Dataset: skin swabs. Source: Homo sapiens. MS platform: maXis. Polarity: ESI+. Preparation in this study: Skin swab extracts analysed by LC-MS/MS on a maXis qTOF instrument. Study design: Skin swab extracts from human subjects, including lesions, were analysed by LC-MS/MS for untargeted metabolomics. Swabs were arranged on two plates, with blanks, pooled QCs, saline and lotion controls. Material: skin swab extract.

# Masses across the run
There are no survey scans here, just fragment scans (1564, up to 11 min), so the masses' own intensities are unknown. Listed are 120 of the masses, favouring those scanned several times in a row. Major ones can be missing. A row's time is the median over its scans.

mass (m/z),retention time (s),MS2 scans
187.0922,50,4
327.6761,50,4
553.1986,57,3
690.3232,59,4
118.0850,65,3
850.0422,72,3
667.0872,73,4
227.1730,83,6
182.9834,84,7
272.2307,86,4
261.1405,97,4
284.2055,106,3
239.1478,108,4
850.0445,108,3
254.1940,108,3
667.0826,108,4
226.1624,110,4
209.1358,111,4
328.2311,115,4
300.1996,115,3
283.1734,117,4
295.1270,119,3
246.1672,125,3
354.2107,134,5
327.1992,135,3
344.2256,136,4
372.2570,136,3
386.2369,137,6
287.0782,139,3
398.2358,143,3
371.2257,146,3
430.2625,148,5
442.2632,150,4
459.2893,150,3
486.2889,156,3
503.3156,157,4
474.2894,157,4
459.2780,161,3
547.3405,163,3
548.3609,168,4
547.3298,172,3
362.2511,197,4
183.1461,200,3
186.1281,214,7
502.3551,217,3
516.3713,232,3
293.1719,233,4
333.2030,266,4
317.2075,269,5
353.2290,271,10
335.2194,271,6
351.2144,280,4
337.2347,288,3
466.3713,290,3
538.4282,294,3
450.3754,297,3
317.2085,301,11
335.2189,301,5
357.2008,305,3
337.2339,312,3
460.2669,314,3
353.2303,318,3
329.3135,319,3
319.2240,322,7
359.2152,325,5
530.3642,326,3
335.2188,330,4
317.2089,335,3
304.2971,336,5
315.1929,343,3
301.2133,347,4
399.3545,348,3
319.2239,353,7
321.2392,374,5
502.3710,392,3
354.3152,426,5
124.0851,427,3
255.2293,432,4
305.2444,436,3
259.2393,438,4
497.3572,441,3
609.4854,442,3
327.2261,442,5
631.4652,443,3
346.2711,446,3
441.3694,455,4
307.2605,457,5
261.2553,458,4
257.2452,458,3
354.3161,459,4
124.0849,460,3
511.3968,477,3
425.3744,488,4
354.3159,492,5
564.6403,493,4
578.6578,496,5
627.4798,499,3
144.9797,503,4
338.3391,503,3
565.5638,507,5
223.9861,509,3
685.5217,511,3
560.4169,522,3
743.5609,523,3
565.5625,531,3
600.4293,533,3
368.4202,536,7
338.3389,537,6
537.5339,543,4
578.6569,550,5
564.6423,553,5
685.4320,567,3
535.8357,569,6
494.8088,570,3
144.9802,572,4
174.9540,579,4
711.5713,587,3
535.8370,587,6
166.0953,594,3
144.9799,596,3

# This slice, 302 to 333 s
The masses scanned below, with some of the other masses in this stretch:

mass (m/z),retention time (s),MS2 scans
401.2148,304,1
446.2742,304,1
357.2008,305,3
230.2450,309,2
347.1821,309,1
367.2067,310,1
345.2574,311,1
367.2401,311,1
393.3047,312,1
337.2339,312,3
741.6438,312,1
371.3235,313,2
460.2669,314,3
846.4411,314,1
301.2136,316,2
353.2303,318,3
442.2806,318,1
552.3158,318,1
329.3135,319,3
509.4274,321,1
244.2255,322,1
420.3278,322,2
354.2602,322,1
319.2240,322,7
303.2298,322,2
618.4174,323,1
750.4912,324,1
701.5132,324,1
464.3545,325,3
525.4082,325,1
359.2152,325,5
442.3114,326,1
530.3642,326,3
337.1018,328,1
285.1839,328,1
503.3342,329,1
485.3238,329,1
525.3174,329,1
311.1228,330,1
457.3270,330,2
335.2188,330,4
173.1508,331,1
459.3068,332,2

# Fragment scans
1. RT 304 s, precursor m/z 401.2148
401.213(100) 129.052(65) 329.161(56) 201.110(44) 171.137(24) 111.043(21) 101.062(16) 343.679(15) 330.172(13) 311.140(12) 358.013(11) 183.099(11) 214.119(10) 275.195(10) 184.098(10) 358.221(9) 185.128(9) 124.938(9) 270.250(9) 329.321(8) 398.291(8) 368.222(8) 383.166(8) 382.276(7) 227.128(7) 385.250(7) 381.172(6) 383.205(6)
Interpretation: Tentative composition C20H33O8+.

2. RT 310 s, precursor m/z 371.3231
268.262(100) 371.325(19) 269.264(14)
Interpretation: The ion is C21H43N2O3+.
Assigned peaks:
371.325: C21H43N2O3+ (precursor)
268.262: C17H34NO+ loss of C4H9NO2

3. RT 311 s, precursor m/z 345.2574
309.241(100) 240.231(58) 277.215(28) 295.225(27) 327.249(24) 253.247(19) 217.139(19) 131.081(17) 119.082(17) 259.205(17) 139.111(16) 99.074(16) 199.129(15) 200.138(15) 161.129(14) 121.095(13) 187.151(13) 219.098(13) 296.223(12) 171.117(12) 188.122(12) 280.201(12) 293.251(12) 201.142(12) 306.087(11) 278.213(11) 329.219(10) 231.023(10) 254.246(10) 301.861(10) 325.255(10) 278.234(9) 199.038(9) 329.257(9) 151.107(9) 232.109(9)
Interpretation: Mass differences fit H2O to 327.249.

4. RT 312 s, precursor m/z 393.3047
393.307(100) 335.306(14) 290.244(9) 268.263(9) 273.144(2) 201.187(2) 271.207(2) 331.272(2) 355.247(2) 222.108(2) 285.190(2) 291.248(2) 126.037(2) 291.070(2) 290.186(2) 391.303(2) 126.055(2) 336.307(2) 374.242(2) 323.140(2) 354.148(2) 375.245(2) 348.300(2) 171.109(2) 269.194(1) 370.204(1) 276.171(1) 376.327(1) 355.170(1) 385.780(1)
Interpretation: Likely Myristamidopropyl betaine, CCCCCCCCCCCCCC(=O)NCCC[N+](C)(C)CC(=O)[O-] or a close isomer (C21H42N2O3, [M+Na]+). This ion alone may not settle the call.
Assigned peaks:
268.263: C17H34NO+ loss of C4H8NNaO2
222.108: C10H17NNaO3+ loss of C11H25N
201.187: C12H25O2+ loss of C9H17N2NaO
171.109: C6H16N2NaO2+
126.055: C6H8NO2+

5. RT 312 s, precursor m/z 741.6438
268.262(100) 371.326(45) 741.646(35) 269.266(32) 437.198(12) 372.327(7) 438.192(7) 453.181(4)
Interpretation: Elutes with scan 4, and together they fit one molecule, C21H42N2O3, as [M+Na]+ there and [2M+H]+ here. So this ion is probably C42H85N4O6+.
Assigned peaks:
741.646: C42H85N4O6+ (precursor)
371.326: C21H43N2O3+
268.262: C17H34NO+

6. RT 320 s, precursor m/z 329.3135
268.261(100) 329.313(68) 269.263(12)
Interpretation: Ion C19H41N2O2+, likely [M+H]+ of C19H40N2O2; structure open.
Assigned peaks:
329.313: C19H41N2O2+ (precursor)
268.261: C17H34NO+ loss of C2H7NO
Chance of each structure for C19H40N2O2 [M+H]+:
N,N-dimethyl-3-(tetradecanoylamino)propan-1-amine oxide, CCCCCCCCCCCCCC(=O)NCCC[N+](C)(C)[O-] 0.50
none of these 0.50

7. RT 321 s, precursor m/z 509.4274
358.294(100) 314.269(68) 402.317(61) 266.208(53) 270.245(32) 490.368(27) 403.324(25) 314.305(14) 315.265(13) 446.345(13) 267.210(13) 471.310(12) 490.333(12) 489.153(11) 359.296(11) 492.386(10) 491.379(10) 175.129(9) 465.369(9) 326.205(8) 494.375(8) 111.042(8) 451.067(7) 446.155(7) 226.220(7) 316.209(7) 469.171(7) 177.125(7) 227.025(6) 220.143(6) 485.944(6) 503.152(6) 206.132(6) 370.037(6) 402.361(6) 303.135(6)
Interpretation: Tentative composition C28H58N2NaO4+. This ion alone may not settle the call.
Assigned peaks:
465.369: C25H50N2NaO4+ loss of C3H8
358.294: C20H40NO4+ loss of C8H18NNa
315.265: C17H35N2O3+ loss of C11H23NaO
314.305: C19H40NO2+ loss of C9H18NNaO2
314.269: C18H36NO3+ loss of C10H22NNaO
270.245: C16H32NO2+
266.208: C14H29NNaO2+

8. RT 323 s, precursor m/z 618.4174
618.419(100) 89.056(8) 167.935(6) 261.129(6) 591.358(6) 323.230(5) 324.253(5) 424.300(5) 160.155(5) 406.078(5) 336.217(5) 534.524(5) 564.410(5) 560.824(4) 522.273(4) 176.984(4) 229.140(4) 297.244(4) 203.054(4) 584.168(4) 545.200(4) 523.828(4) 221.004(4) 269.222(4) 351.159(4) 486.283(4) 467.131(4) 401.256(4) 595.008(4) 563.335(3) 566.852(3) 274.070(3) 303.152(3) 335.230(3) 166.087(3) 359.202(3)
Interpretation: Tentative composition C30H61NNaO10+. This ion alone may not settle the call.

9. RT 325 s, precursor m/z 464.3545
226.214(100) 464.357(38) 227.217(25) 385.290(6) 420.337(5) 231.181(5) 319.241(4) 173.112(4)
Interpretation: Likely CCCCCCCCCCCC(=O)NCCOCCOCCOCCOCCOCCO or a close isomer (C24H49NO7, [M+H]+). This scan alone may not settle the call.
Assigned peaks:
464.357: C24H50NO7+ (precursor)
385.290: C22H41O5+
226.214: C14H28NO+

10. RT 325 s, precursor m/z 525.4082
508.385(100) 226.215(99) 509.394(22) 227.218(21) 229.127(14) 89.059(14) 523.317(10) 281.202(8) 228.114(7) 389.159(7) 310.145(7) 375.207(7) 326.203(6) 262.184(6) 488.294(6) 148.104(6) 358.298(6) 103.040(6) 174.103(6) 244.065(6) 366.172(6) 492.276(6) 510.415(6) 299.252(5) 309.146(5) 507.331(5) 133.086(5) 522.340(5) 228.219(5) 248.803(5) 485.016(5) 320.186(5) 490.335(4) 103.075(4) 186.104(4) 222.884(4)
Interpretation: Mass differences fit NH3 to 508.385. Low-mass fragments fit 89.059 C4H9O2+.

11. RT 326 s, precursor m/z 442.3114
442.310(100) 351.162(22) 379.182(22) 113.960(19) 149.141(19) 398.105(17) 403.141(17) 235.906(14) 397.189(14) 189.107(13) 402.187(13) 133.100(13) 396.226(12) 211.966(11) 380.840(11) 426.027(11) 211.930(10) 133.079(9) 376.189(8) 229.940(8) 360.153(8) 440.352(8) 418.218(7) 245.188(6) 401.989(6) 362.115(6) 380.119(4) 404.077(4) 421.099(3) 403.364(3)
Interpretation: Tentative composition C22H45NNaO6+. This ion alone may not settle the call. Some main peaks are unassigned, so the spectrum may be mixed.

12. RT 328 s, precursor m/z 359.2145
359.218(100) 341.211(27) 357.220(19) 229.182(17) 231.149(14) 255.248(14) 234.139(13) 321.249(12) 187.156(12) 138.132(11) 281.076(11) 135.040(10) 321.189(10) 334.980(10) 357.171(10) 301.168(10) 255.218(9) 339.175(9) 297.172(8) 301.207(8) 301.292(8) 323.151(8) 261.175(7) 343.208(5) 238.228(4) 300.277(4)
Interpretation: Tentative composition C20H32NaO4+. This scan alone may not settle the call.

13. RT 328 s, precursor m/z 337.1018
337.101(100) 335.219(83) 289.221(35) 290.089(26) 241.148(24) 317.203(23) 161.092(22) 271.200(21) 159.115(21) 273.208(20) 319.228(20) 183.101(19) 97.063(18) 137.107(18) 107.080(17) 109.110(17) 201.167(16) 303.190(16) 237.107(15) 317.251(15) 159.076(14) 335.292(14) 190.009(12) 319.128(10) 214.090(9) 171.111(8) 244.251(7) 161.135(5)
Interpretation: The ion is C18H18NaO5+. This ion alone may not settle the call. Some main peaks are unassigned, so the spectrum may be mixed.

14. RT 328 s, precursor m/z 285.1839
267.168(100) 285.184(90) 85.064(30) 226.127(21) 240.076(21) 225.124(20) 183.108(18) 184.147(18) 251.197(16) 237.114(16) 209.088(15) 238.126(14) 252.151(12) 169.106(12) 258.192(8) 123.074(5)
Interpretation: The ion is C19H25O2+. This scan alone may not settle the call. Some main peaks are unassigned, so the spectrum may be mixed.

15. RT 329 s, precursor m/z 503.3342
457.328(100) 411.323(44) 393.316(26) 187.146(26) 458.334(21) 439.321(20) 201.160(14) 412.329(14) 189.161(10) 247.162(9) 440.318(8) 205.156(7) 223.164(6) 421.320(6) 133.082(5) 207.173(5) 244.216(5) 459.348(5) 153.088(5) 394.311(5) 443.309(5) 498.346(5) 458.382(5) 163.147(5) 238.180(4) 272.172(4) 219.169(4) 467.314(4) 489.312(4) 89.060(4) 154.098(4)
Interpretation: Ion C30H47O6+, likely [M+H]+ of C30H46O6; structure open.
Assigned peaks:
467.314: C30H43O4+ loss of 2 H2O
459.348: C29H47O4+ loss of CO2
457.328: C29H45O4+ loss of CH2O2
439.321: C29H43O3+ loss of CH2O2 + H2O
411.323: C28H43O2+ loss of C2H4O4
207.173: C14H23O+
163.147: C12H19+
Chance of each structure for C30H46O6 [M+H]+:
CC1(C)CCC2(C(=O)O)CCC3(C)C(=CCC4C(C)(CC(=O)O)C(C(C)(C)C(=O)O)CCC43C)C2C1 0.14
Medicagenic acid, CC1(C)CCC2(C(=O)O)CCC3(C)C(=CCC4C5(C)CC(O)C(O)C(C)(C(=O)O)C5CCC43C)C2C1 0.08
C=C(C)C1CCC2(C(=O)O)CCC3(C)C(CCC4C(C)(CC(=O)O)C(C(C)(C)C(=O)O)CCC43C)C12 0.04
none of these 0.74

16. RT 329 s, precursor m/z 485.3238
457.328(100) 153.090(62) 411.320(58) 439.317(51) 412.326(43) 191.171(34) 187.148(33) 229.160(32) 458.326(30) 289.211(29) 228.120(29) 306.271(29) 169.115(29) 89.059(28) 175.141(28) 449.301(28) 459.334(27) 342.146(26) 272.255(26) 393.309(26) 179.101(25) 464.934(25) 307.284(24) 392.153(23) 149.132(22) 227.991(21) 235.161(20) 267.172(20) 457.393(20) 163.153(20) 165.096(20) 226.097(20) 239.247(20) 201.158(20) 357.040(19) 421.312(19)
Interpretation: The ion is C30H45O5+. This scan alone may not settle the call. Some main peaks are unassigned, so the spectrum may be mixed.

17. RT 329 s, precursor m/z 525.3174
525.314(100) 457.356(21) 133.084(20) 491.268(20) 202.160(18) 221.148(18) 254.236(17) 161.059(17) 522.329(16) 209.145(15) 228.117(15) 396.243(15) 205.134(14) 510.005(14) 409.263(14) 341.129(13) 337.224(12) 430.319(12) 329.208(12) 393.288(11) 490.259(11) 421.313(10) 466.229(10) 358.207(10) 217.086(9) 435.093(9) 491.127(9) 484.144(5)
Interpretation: Comes out with scan 15, and the two masses fit one molecule, C30H46O6, as [M+H]+ there and [M+Na]+ here. That would make the ion C30H46NaO6+.

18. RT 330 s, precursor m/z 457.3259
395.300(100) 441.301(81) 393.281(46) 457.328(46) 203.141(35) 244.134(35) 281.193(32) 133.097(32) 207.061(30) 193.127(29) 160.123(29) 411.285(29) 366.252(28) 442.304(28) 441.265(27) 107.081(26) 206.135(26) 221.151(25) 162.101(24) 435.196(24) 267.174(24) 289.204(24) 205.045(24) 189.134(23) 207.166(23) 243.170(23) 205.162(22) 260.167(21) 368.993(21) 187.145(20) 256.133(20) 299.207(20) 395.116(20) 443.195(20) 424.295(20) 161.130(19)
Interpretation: Tentative composition C29H45O4+. This scan alone may not settle the call. Some main peaks are unassigned, so the spectrum may be mixed.

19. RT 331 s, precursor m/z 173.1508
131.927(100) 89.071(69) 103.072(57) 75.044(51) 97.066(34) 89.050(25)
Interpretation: No annotation.

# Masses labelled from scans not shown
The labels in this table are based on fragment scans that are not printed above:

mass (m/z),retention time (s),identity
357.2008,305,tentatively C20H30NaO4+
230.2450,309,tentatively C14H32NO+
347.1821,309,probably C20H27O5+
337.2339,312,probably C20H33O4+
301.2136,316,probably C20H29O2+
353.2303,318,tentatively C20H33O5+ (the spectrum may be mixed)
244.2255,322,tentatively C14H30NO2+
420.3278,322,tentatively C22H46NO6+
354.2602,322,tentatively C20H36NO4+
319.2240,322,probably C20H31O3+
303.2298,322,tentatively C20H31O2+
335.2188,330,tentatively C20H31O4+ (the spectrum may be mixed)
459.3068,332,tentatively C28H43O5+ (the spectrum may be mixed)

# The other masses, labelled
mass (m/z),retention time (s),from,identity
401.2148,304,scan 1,tentatively C20H33O8+
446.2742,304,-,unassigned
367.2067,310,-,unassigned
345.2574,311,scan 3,unassigned
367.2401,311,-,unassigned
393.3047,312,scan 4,"likely Myristamidopropyl betaine or an isomer, C21H42N2O3 [M+Na]+, usually a lab contaminant"
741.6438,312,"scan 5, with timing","probably [2M+H]+ of the molecule that gives 393.3047 (likely Myristamidopropyl betaine or an isomer), usually a lab contaminant"
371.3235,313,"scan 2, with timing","probably [M+H]+ of the molecule that gives 393.3047 (likely Myristamidopropyl betaine or an isomer), usually a lab contaminant"
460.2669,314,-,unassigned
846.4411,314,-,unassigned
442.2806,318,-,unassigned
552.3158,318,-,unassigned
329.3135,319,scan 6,probably C19H40N2O2 [M+H]+
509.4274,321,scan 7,tentatively C28H58N2NaO4+
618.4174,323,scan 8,tentatively C30H61NNaO10+
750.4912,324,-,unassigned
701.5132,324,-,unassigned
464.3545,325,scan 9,"likely CCCCCCCCCCCC(=O)NCCOCCOCCOCCOCCOCCO or an isomer, C24H49NO7 [M+H]+, usually a lab contaminant"
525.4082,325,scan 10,unassigned
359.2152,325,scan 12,tentatively C20H32NaO4+
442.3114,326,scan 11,tentatively C22H45NNaO6+ (the spectrum may be mixed)
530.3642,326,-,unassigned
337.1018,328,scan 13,probably C18H18NaO5+ (the spectrum may be mixed)
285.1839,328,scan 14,probably C19H25O2+ (the spectrum may be mixed)
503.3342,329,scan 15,probably C30H46O6 [M+H]+
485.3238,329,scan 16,probably C30H45O5+ (the spectrum may be mixed)
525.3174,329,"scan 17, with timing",probably [M+Na]+ of the molecule that gives 503.3342 (C30H46O6)
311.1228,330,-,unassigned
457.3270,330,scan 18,tentatively C29H45O4+ (the spectrum may be mixed)
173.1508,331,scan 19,unassigned

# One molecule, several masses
- At 312 s, 3 masses probably come from one molecule, likely Myristamidopropyl betaine or an isomer (C21H42N2O3), usually a lab contaminant: 393.3047 [M+Na]+, 371.3235 [M+H]+ and 741.6438 [2M+H]+.
- At 329 s, 2 masses probably come from one molecule, C30H46O6: 503.3342 [M+H]+ and 525.3174 [M+Na]+.